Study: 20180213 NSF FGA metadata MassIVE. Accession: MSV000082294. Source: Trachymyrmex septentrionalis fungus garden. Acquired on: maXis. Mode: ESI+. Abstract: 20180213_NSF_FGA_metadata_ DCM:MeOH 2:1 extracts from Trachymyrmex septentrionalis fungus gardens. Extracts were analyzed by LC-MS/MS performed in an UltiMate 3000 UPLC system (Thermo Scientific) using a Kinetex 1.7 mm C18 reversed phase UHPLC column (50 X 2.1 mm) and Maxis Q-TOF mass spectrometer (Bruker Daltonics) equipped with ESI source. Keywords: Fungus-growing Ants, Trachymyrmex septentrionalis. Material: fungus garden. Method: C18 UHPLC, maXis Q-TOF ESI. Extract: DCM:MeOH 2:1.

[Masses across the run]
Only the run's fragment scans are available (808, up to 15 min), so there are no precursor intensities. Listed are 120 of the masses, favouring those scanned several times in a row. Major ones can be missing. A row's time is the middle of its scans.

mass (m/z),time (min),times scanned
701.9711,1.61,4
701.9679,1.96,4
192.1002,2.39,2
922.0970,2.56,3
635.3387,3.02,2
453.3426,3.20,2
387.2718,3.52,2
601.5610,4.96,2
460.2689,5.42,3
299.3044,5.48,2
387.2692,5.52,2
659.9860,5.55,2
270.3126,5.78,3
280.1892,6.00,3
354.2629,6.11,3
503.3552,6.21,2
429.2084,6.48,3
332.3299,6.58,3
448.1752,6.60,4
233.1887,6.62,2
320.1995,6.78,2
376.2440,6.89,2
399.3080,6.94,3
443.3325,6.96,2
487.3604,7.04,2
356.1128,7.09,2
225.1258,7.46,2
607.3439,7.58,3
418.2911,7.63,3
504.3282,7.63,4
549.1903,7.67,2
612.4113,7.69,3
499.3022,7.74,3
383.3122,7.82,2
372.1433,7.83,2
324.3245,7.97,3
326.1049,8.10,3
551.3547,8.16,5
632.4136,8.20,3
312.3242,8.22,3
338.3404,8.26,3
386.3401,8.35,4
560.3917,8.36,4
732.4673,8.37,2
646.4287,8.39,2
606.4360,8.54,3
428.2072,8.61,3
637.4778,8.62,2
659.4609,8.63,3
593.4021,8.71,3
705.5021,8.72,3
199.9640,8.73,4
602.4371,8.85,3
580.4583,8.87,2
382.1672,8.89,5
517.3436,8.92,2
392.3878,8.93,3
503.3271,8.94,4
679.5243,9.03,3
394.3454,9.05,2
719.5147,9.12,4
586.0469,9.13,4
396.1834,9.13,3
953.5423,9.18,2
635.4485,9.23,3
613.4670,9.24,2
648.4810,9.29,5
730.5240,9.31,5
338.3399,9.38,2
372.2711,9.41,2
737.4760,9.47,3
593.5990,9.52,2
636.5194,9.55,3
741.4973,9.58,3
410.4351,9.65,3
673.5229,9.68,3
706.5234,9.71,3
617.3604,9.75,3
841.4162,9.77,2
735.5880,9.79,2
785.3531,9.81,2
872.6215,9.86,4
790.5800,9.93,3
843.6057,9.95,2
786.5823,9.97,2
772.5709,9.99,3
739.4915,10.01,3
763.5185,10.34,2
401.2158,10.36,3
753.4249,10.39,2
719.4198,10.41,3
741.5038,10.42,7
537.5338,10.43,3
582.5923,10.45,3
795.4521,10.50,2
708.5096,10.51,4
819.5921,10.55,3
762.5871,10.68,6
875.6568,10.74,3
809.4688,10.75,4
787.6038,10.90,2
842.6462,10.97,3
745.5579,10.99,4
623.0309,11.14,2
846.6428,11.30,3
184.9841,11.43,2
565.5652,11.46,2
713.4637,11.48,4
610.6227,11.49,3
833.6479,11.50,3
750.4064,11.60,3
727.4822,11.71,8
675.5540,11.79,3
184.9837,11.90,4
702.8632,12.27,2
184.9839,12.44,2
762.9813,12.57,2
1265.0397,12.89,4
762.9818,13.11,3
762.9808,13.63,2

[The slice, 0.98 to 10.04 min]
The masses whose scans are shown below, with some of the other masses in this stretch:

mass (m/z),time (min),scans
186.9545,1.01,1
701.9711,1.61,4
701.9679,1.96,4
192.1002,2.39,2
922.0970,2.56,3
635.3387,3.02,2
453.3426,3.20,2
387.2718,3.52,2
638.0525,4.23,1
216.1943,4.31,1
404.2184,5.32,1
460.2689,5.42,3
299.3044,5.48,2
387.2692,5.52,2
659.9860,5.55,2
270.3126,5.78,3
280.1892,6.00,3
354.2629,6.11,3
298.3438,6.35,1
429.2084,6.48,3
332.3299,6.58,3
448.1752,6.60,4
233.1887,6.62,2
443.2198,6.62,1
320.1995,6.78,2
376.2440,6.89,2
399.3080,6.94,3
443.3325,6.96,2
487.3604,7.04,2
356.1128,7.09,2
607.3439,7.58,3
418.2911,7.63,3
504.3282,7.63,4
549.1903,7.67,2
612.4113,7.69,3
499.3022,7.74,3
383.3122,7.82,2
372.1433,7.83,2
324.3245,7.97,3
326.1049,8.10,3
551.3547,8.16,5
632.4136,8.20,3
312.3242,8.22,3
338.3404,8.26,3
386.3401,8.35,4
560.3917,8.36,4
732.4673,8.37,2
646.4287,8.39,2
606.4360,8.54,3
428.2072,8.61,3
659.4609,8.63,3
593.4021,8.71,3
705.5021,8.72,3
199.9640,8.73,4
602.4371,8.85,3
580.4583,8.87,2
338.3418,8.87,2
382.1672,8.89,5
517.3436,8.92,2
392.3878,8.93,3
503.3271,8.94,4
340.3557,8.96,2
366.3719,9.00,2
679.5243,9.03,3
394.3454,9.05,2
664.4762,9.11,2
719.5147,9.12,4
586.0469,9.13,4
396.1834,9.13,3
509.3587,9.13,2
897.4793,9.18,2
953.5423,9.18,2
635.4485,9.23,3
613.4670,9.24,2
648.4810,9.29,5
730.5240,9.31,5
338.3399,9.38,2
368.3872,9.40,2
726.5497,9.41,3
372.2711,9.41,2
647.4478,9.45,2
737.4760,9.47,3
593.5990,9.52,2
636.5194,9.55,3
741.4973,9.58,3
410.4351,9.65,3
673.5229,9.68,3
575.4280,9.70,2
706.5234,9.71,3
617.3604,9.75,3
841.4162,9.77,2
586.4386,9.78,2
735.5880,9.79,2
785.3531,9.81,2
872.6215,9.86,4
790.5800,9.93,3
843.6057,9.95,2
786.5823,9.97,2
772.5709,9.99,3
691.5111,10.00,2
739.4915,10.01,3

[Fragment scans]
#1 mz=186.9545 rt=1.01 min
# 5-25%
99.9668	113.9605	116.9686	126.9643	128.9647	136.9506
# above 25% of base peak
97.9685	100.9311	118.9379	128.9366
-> Reads as inorganic or metal-containing ion.

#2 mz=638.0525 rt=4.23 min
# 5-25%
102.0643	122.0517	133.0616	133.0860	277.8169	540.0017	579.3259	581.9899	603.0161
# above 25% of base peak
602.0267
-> Mass differences fit H2O + NH3 to 603.0161, C4H8 to 581.9899. No formula scored well. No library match.

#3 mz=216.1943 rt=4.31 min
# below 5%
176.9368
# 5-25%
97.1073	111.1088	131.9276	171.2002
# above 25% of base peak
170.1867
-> Tentative composition C12H26NO2+. This scan alone may not settle the call.

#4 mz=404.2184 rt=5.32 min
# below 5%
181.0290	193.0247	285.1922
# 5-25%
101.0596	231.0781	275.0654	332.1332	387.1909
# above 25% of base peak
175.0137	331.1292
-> Reads as metal adduct ion.

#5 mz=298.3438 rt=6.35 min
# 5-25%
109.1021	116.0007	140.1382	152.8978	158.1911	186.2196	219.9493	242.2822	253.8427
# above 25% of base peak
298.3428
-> Mass differences fit C4H8 to 242.2822. No formula scored well. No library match.

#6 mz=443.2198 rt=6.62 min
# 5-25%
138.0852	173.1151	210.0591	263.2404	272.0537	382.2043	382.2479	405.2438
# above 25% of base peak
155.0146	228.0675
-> No formula scored well. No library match.

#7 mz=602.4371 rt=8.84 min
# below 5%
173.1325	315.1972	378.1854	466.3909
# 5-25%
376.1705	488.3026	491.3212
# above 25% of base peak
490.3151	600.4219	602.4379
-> Tentative composition C34H61NNaO6+. This scan alone may not settle the call.

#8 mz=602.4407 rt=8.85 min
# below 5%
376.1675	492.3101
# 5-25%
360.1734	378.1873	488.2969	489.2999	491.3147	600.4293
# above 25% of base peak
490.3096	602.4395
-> Tentative composition C34H61NNaO6+. This scan alone may not settle the call.

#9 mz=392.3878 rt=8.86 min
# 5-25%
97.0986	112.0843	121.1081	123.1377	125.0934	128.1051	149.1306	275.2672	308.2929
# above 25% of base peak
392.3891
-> Tentative composition C26H50NO+. This scan alone may not settle the call.

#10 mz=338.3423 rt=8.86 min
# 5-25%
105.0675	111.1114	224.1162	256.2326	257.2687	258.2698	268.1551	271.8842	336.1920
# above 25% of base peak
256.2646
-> Ion C22H44NO+, likely [M+H]+ of C22H43NO; structure open.

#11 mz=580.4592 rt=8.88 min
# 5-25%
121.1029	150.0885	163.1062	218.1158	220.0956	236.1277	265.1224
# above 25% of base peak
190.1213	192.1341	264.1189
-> Tentative composition C34H62NO6+. Another ion of the same compound would help confirm this.

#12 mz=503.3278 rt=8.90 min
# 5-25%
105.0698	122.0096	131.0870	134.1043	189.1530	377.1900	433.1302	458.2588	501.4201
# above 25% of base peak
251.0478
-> Assigned product ions: 377.1900 C21H30O4P+, 105.0698 C8H9+. Tentative composition C30H48O4P+.

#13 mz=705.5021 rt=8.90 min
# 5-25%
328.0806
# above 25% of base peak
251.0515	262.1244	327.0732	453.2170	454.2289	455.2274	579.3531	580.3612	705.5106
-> No formula scored well. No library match.

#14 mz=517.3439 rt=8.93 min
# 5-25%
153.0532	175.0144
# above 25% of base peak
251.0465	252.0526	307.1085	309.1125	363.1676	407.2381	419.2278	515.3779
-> Composition C31H50O4P+; not identified further. This scan alone may not settle the call. Much of the strong signal is not assigned to this ion.

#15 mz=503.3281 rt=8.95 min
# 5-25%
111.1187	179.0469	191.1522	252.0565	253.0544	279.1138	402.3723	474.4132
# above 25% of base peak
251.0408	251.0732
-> Tentative composition C30H48O4P+. Much of the strong signal is not assigned to this ion.

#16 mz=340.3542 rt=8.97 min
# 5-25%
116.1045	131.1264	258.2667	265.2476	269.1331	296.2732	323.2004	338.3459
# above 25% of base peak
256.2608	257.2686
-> Ion C22H46NO+, likely [M+H]+ of C22H45NO; structure open. This scan alone may not settle the call.
Structure candidates for C22H45NO [M+H]+, most likely first:
N-hexylhexadecanamide, CCCCCCCCCCCCCCCC(=O)NCCCCCC (0.34)
something else (0.66)

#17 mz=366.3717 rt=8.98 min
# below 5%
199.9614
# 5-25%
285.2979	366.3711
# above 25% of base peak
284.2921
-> Ion C24H48NO+, likely [M+H]+ of C24H47NO; structure open. This scan alone may not settle the call.
Structure candidates for C24H47NO [M+H]+, most likely first:
N-cyclohexyloctadecanamide, CCCCCCCCCCCCCCCCCC(=O)NC1CCCCC1 (0.23)
something else (0.77)

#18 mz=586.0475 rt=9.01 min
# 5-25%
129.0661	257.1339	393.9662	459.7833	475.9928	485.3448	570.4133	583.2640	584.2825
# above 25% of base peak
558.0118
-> No formula scored well. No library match.

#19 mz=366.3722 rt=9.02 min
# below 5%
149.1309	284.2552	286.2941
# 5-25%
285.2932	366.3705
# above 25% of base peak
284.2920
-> A weak lead: FA 24:1 amide, C24H47NO, [M+H]+. This scan alone may not settle the call.

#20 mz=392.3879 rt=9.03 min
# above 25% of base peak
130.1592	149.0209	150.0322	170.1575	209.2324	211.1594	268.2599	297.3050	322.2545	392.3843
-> Tentative composition C26H50NO+. Much of the strong signal is not assigned to this ion.

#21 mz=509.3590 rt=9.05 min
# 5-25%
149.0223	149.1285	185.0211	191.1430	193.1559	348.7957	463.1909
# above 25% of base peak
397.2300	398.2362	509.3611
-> Tentative composition C31H50NaO4+. Another ion of the same compound would help confirm this.

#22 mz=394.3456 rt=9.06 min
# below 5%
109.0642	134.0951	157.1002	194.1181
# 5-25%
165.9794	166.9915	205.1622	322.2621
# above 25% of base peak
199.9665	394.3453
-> Composition C28H44N+; not identified further. This scan alone may not settle the call.

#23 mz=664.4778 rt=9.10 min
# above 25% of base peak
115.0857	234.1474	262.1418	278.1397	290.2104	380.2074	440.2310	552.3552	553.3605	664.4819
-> By mass alone: 115.0857 C5H11N2O+. No formula scored well. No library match.

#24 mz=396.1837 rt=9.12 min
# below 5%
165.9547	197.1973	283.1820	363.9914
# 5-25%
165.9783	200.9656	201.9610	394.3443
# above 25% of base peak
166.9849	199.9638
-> Tentative composition C21H34NS3+. This scan alone may not settle the call.

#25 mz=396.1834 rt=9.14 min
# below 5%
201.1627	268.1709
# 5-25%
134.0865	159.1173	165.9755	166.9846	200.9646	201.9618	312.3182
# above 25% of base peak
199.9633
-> Ion C21H34NS3+, likely [M+H]+ of C21H33NS3; structure open.

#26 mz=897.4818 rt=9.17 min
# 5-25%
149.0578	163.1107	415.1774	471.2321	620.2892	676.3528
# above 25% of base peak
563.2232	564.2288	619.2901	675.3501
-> Peaks explained: 675.3501 C40H51O9+, 619.2901 C36H43O9+, 563.2232 C32H35O9+, 471.2321 C34H31O2+, 163.1107 C11H15O+. Tentative composition C53H69O12+.
Structure candidates for C53H68O12 [M+H]+, most likely first:
CC(C)(C)c1cc(CCC(=O)OCC(COC(=O)CCc2ccc(O)cc2)(COC(=O)CCc2ccc(O)cc2)COC(=O)CCc2cc(C(C)(C)C)c(O)c(C(C)(C)C)c2)ccc1O (in silico) (0.14)
something else (0.86)

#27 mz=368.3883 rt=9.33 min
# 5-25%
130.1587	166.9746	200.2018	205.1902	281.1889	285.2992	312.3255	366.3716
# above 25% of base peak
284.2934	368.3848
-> Mass differences fit C4H8 to 312.3255. [M+H]+ of C24H49NO; a weak lead is N-hexyloctadecanamide, CCCCCCCCCCCCCCCCCC(=O)NCCCCCC or something close to it. This scan alone may not settle the call.

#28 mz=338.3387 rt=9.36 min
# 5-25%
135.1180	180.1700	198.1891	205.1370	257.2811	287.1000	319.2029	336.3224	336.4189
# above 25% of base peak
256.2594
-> Composition C22H44NO+; not identified further. This scan alone may not settle the call. Much of the strong signal is not assigned to this ion.

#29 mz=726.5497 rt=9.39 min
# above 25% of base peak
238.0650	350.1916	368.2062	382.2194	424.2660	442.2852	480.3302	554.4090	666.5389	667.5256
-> Tentative composition C41H76NO9+. This scan alone may not settle the call.

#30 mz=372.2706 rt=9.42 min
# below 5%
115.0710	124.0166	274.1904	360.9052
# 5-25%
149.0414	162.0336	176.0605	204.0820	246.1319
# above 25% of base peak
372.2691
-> Composition C24H38NS+; not identified further. This scan alone may not settle the call.

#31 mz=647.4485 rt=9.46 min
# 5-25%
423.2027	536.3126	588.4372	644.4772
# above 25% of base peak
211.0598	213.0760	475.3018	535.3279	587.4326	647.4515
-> Ion C36H64NaO8+, likely [M+Na]+ of C36H64O8; structure open. This scan alone may not settle the call.

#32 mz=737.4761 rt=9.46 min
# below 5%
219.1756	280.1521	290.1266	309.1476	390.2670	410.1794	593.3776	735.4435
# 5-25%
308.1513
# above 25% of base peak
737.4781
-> No formula scored well. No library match.

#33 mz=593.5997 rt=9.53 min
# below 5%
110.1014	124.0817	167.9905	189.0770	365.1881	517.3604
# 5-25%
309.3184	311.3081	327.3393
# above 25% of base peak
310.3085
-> Tentative composition C38H77N2O2+. This scan alone may not settle the call.
Structure candidates for C38H76N2O2 [M+H]+, most likely first:
CCCCCCCCCCCCCCCCCC(=O)NCCNC(=O)CCCCCCCCCCCCCCCCC (0.31)
CC(C)CCCCCCCCCCCCCCC(=O)NCCNC(=O)CCCCCCCCCCCCCCC(C)C (0.05)
something else (0.64)

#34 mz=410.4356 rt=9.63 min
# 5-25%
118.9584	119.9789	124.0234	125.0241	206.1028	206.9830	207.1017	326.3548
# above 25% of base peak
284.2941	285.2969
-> Composition C27H56NO+; not identified further. This scan alone may not settle the call.
Structure candidates for C27H55NO [M+H]+, most likely first:
N-(7-methyloctyl)octadecanamide, CCCCCCCCCCCCCCCCCC(=O)NCCCCCCC(C)C (0.07)
N-nonyloctadecanamide, CCCCCCCCCCCCCCCCCC(=O)NCCCCCCCCC (0.05)
something else (0.88)

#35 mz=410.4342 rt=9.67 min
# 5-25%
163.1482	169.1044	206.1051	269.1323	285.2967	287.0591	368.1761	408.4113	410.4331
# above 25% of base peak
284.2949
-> Composition C27H56NO+; not identified further. This scan alone may not settle the call.
Structure candidates for C27H55NO [M+H]+, most likely first:
N-(7-methyloctyl)octadecanamide, CCCCCCCCCCCCCCCCCC(=O)NCCCCCCC(C)C (0.07)
N-nonyloctadecanamide, CCCCCCCCCCCCCCCCCC(=O)NCCCCCCCCC (0.05)
something else (0.88)

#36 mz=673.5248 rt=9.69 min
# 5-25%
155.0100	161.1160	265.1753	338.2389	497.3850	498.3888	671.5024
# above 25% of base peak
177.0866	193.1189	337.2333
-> Candidate ion formulas, none certain: C37H74N2O6P+ 0.20. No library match.

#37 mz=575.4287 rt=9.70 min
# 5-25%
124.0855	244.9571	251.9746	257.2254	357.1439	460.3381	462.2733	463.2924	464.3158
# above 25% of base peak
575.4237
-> Tentative composition C33H60NaO6+. This scan alone may not settle the call.

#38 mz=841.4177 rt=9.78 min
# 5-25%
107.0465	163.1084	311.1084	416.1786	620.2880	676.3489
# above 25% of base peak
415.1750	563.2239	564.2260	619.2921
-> Peaks explained: 619.2921 C36H43O9+, 563.2239 C32H35O9+, 415.1750 C23H27O7+, 311.1084 C22H15O2+. Tentatively CC(C)(C)c1cc(CCC(=O)OCC(COC(=O)CCc2ccc(O)cc2)(COC(=O)CCc2ccc(O)cc2)COC(=O)CCc2ccc(O)cc2)cc(C(C)(C)C)c1O (C49H60O12, [M+H]+).
Structure candidates for C49H60O12 [M+H]+, most likely first:
CC(C)(C)c1cc(CCC(=O)OCC(COC(=O)CCc2ccc(O)cc2)(COC(=O)CCc2ccc(O)cc2)COC(=O)CCc2ccc(O)cc2)cc(C(C)(C)C)c1O (0.61)
something else (0.39)

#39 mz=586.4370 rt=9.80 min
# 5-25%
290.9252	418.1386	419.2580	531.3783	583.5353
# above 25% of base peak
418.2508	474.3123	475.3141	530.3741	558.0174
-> Mass differences fit C4H8 to 530.3741. Ion C36H61NO3P+, likely [M+H]+ of C36H60NO3P; structure open. Likely class: Benzene and substituted derivatives. This scan alone may not settle the call.
Structure candidates for C36H60NO3P [M+H]+, most likely first:
CCCCN(CCCC)P(=O)(Oc1ccc(C(C)(C)C)cc1C(C)(C)C)Oc1ccc(C(C)(C)C)cc1C(C)(C)C (in silico) (0.09)
CC(C)(C)c1cc(C(C)(C)C)c(OP(N)(=O)Oc2c(C(C)(C)C)cc(C(C)(C)C)cc2C(C)(C)C)c(C(C)(C)C)c1 (in silico) (0.03)
something else (0.88)

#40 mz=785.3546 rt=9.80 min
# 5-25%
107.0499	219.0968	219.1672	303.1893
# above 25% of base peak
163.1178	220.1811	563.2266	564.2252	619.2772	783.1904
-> By mass alone: 107.0499 C7H7O+. No formula scored well. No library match.

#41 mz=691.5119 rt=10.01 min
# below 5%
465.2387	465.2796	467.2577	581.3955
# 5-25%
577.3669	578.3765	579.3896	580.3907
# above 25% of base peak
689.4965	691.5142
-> Tentative composition C39H72NaO8+. Another ion of the same compound would help confirm this.

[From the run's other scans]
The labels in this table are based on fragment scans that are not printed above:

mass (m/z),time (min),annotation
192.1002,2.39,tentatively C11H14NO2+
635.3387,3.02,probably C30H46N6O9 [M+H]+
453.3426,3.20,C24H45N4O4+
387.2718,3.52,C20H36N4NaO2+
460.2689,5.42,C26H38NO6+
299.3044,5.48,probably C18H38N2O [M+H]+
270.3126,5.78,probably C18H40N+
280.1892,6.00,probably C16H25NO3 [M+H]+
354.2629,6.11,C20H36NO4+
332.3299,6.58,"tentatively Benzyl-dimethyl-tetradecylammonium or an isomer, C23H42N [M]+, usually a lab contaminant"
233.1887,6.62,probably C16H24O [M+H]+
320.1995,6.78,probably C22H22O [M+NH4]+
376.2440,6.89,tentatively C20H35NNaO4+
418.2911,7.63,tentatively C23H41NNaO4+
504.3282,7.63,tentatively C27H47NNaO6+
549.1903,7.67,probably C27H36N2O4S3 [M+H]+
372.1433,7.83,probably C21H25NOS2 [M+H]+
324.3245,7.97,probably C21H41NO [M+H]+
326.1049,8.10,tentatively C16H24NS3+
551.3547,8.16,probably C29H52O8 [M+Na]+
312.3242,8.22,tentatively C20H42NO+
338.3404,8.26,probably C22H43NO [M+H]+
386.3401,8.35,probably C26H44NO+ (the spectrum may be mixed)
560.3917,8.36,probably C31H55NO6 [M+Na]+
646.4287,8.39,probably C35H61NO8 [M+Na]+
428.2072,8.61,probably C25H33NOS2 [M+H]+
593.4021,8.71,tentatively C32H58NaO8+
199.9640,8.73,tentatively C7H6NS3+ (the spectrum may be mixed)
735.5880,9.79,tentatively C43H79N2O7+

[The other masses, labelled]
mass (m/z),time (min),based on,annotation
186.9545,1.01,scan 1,probably an inorganic or metal-containing ion
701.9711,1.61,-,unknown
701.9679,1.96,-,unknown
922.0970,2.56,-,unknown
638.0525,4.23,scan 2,unknown
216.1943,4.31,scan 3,tentatively C12H26NO2+
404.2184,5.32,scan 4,probably a metal adduct ion
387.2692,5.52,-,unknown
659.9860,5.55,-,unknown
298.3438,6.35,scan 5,unknown
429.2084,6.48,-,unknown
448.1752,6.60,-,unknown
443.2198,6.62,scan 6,unknown
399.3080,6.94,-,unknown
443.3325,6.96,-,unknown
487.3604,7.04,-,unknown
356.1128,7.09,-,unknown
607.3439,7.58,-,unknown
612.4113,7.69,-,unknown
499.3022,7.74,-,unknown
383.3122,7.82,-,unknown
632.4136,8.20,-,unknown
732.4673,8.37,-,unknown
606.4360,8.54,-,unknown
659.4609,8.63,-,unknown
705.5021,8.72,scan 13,unknown
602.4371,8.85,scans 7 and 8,tentatively C34H61NNaO6+
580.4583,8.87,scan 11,tentatively C34H62NO6+
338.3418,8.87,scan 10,probably C22H43NO [M+H]+
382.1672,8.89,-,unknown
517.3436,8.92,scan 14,probably C31H50O4P+ (the spectrum may be mixed)
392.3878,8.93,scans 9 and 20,tentatively C26H50NO+
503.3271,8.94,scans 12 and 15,tentatively C30H48O4P+
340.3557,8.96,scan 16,probably C22H45NO [M+H]+
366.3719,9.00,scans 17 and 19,"tentatively FA 24:1 amide, C24H47NO [M+H]+, usually a lab contaminant"
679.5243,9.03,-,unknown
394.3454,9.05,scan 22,probably C28H44N+
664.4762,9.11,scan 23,unknown
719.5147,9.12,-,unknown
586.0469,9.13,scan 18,unknown
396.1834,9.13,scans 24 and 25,probably C21H33NS3 [M+H]+
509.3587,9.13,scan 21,tentatively C31H50NaO4+
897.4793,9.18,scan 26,tentatively C53H69O12+
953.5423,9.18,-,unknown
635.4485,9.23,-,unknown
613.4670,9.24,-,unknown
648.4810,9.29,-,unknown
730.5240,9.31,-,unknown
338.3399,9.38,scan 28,probably C22H44NO+ (the spectrum may be mixed)
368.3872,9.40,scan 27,"tentatively N-hexyloctadecanamide or an isomer, C24H49NO [M+H]+"
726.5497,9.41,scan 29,tentatively C41H76NO9+
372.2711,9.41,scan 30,probably C24H38NS+
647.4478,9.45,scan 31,probably C36H64O8 [M+Na]+
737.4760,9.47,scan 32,unknown
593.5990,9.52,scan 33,tentatively C38H77N2O2+
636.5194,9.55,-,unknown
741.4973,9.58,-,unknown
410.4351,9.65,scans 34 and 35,probably C27H56NO+
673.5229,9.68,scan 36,unknown
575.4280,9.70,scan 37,tentatively C33H60NaO6+
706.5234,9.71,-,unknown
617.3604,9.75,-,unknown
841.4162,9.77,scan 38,"tentatively CC(C)(C)c1cc(CCC(=O)OCC(COC(=O)CCc2ccc(O)cc2)(COC(=O)CCc2ccc(O)cc2)COC(=O)CCc2ccc(O)cc2)cc(C(C)(C)C)c1O, C49H60O12 [M+H]+, usually a lab contaminant"
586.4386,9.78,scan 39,probably C36H60NO3P [M+H]+
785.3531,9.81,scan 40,unknown
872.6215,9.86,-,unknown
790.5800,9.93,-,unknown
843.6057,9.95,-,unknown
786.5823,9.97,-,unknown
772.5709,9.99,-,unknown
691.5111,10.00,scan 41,tentatively C39H72NaO8+
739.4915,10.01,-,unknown